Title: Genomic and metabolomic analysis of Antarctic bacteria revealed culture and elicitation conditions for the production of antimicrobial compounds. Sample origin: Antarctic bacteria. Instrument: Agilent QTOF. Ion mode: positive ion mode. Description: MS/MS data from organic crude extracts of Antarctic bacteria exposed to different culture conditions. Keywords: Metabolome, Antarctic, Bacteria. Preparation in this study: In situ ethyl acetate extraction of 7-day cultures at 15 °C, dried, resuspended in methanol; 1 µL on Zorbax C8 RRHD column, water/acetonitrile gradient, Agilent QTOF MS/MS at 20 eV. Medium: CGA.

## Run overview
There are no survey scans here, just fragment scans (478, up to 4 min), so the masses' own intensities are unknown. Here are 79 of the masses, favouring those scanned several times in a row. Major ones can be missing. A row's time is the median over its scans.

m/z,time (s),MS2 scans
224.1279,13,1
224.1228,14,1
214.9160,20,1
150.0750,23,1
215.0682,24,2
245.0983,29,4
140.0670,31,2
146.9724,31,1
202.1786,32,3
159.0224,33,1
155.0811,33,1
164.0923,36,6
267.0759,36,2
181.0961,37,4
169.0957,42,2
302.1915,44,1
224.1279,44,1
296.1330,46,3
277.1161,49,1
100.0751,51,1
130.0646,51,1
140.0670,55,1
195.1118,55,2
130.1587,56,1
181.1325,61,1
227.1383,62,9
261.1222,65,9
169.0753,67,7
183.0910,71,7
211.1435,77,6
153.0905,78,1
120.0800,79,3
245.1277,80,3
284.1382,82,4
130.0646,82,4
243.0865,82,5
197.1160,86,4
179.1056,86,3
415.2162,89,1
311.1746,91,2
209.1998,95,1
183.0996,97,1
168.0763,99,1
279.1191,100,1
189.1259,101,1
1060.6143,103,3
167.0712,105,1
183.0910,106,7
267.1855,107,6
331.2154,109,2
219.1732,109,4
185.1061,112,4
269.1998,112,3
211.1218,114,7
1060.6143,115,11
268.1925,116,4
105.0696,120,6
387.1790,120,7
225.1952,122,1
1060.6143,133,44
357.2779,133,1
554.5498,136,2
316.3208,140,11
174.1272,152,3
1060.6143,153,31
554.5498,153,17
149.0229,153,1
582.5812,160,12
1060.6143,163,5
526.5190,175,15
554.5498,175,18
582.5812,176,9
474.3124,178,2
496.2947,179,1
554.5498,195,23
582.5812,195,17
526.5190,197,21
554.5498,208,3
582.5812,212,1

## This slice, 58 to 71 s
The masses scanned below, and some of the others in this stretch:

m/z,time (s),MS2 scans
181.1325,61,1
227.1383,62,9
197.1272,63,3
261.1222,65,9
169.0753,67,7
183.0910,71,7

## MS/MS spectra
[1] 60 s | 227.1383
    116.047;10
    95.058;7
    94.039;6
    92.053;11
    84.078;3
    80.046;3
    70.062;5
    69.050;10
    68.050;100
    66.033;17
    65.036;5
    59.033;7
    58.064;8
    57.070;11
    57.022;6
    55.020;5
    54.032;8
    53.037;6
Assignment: Likely formula C11H18N2O3 ([M+H]+, ion C11H19N2O3+). (p = 0.81). Class: Carboxylic acids and derivatives.
Peaks: 53.037 C4H5+; 57.070 C4H9+; 58.064 C3H8N+; 66.033 C4H4N+; 68.050 C4H6N+

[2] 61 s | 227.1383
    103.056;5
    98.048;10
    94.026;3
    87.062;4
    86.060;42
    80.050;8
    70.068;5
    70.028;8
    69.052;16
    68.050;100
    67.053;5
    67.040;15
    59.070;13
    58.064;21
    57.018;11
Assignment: [M+H]+ of C11H18N2O3; a weak lead is cyclo(L-Leu-L-4-Hyp), CC(C)CC1NC(=O)C2CC(O)CN2C1=O or something close to it. (p = 0.60). Class: Carboxylic acids and derivatives.
Peaks: 58.064 C3H8N+; 67.053 C5H7+; 68.050 C4H6N+; 70.028 C3H4NO+; 80.050 C5H6N+; 86.060 C4H8NO+
Candidates for C11H18N2O3 [M+H]+, with the chance of each: cyclo(L-Leu-L-4-Hyp), CC(C)CC1NC(=O)C2CC(O)CN2C1=O (0.22); CC(C)CC1NC(=O)C2C(O)CCN2C1=O (0.06); CCC(C)C1NC(=O)C2CC(O)CN2C1=O (0.04); CCC(C)C1NC(=O)C2C(O)CCN2C1=O (0.04); none of these (0.64)

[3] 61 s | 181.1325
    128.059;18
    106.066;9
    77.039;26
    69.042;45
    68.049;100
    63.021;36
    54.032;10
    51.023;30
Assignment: Likely formula C10H16N2O ([M+H]+, ion C10H17N2O+). (p = 0.73).
Peaks: 51.023 C4H3+; 63.021 C5H3+; 68.049 C4H6N+; 77.039 C6H5+; 106.066 C7H8N+ loss of C3H9NO
Candidates for C10H16N2O [M+H]+, with the chance of each: 1-oxa-8-azaspiro[5.5]undecane-7-carbonitrile, N#CC1NCCCC12CCCCO2 (0.12); none of these (0.88)

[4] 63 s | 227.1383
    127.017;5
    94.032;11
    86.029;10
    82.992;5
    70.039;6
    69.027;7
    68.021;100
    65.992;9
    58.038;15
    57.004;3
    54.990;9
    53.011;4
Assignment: Tentative composition C11H19N2O3+. A better scan would help confirm this. Much of the strong signal is not assigned to this ion.

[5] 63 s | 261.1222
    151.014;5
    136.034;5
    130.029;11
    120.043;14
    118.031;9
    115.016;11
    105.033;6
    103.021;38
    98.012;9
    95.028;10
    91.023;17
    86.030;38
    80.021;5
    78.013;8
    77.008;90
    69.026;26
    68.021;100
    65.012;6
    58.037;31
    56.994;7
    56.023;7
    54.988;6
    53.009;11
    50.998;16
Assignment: The ion is C14H17N2O3+. Much of the strong signal is not assigned to this ion.

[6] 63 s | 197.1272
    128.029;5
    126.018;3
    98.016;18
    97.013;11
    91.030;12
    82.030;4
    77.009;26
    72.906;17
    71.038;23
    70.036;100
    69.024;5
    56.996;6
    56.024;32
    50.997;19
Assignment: Tentative composition C10H17N2O2+. A better scan would help confirm this. Much of the strong signal is not assigned to this ion.

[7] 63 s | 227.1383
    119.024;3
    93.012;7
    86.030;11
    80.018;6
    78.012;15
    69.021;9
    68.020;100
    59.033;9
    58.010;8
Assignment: Tentative composition C11H19N2O3+. A better scan would help confirm this. Much of the strong signal is not assigned to this ion.

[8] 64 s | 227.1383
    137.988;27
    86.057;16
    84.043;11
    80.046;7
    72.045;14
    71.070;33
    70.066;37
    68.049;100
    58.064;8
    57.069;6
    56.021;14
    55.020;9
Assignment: Likely formula C11H18N2O3 ([M+H]+, ion C11H19N2O3+). (p = 0.88). Class: Carboxylic acids and derivatives.
Peaks: 57.069 C4H9+; 58.064 C3H8N+; 68.049 C4H6N+; 70.066 C4H8N+; 72.045 C3H6NO+; 84.043 C4H6NO+

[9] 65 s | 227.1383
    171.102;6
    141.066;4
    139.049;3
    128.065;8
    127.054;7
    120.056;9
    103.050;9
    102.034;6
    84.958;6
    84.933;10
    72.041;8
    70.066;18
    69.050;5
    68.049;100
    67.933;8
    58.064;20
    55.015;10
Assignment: [M+H]+ of C11H18N2O3; a weak lead is cyclo(L-Leu-L-4-Hyp), CC(C)CC1NC(=O)C2CC(O)CN2C1=O or something close to it. A better scan would help confirm this. (p = 0.58).
Peaks: 58.064 C3H8N+; 68.049 C4H6N+; 70.066 C4H8N+; 102.034 C7H4N+; 103.050 C3H7N2O2+; 127.054 C10H7+; 141.066 C6H9N2O2+ loss of C5H10O; 171.102 C9H15O3+ loss of C2H4N2
Candidates for C11H18N2O3 [M+H]+, with the chance of each: cyclo(L-Leu-L-4-Hyp), CC(C)CC1NC(=O)C2CC(O)CN2C1=O (0.21); CC(C)CC1NC(=O)C2C(O)CCN2C1=O (0.05); CCC(C)C1NC(=O)C2CC(O)CN2C1=O (0.04); CCC(C)C1NC(=O)C2C(O)CCN2C1=O (0.04); none of these (0.66)

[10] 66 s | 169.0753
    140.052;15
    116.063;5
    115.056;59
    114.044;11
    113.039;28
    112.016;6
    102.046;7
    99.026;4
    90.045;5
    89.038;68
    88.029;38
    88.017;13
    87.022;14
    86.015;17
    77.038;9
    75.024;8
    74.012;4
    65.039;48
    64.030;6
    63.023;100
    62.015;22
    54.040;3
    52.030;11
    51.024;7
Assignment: Tentatively Norharman, c1ccc2c(c1)[nH]c1cnccc12 (C11H8N2, [M+H]+). (p = 0.53).
Peaks: 51.024 C4H3+; 63.023 C5H3+; 65.039 C5H5+; 77.038 C6H5+ loss of C5H4N2; 89.038 C7H5+ loss of C4H4N2; 113.039 C9H5+ loss of C2H4N2
Candidates for C11H8N2 [M+H]+, with the chance of each: Norharman, c1ccc2c(c1)[nH]c1cnccc12 (0.53); C1=Cc2c[nH]c3cccc(c23)C=N1 (0.04); none of these (0.43)

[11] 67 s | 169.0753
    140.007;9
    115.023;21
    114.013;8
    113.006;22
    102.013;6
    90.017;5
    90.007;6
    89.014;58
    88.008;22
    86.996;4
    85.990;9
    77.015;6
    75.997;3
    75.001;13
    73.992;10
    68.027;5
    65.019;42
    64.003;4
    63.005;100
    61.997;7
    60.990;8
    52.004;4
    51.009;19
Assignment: The ion is C11H9N2+. A better scan would help confirm this. Much of the strong signal is not assigned to this ion.

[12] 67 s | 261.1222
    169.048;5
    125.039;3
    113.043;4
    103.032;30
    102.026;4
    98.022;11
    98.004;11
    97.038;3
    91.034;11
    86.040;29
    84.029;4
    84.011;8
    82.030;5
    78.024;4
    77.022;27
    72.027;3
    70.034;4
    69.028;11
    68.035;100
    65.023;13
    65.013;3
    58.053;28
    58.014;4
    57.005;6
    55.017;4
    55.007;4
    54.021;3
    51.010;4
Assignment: The ion is C14H17N2O3+. A better scan would help confirm this.

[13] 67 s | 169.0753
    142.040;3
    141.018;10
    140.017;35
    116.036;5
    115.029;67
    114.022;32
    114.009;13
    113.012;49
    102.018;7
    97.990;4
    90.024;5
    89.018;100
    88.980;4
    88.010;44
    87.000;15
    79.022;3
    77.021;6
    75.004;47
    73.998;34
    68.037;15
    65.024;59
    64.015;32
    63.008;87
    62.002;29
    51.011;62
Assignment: The ion is C11H9N2+. A better scan would help confirm this. Much of the strong signal is not assigned to this ion.

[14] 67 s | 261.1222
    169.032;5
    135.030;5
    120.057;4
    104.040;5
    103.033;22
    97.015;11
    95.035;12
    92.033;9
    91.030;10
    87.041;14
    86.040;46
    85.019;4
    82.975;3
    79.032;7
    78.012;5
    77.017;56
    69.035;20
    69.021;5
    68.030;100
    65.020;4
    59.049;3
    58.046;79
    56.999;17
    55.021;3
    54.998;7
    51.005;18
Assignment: The ion is C14H17N2O3+. A better scan would help confirm this. Much of the strong signal is not assigned to this ion.

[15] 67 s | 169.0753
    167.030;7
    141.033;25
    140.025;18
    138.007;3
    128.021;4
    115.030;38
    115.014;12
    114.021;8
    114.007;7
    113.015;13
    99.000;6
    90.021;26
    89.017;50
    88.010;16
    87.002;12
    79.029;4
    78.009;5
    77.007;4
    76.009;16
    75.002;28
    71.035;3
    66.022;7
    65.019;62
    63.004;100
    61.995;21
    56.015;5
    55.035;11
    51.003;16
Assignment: The ion is C11H9N2+. A better scan would help confirm this. Much of the strong signal is not assigned to this ion.

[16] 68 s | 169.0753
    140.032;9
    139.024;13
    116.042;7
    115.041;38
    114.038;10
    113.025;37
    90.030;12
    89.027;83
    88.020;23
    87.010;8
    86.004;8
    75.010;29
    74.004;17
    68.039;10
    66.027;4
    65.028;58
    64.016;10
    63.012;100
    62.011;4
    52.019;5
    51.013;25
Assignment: The ion is C11H9N2+. A better scan would help confirm this. Much of the strong signal is not assigned to this ion.

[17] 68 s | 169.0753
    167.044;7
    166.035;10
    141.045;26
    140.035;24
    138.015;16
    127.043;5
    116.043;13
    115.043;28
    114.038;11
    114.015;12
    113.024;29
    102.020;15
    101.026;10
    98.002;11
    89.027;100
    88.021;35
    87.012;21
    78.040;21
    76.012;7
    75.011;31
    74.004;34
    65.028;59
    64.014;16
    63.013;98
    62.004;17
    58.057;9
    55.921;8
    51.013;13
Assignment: The ion is C11H9N2+. A better scan would help confirm this. Much of the strong signal is not assigned to this ion.

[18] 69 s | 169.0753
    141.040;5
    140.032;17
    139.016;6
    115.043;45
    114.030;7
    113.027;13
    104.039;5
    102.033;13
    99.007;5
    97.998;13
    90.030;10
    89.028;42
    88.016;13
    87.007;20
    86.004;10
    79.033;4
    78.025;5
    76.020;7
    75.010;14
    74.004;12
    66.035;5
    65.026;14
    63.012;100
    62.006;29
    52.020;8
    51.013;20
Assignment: The ion is C11H9N2+. A better scan would help confirm this. Much of the strong signal is not assigned to this ion.

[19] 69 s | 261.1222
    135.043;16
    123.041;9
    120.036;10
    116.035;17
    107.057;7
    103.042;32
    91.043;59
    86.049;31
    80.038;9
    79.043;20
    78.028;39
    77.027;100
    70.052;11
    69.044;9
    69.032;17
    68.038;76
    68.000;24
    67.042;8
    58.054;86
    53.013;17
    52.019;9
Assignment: The ion is C14H17N2O3+. A better scan would help confirm this. (p = 0.98).
Peaks: 52.019 C3H2N+; 53.013 C2HN2+; 69.032 C4H5O+; 69.044 C3H5N2+; 116.035 C4H6NO3+; 135.043 C8H7O2+

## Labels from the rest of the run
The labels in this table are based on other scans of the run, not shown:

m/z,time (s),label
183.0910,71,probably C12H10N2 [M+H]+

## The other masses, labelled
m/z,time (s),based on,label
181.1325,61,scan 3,probably C10H16N2O [M+H]+
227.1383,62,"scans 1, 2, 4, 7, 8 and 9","tentatively cyclo(L-Leu-L-4-Hyp) or an isomer, C11H18N2O3 [M+H]+"
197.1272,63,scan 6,tentatively C10H17N2O2+ (the spectrum may be mixed)
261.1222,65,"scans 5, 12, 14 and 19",probably C14H17N2O3+ (the spectrum may be mixed)
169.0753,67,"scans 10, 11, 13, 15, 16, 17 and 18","tentatively Norharman, C11H8N2 [M+H]+"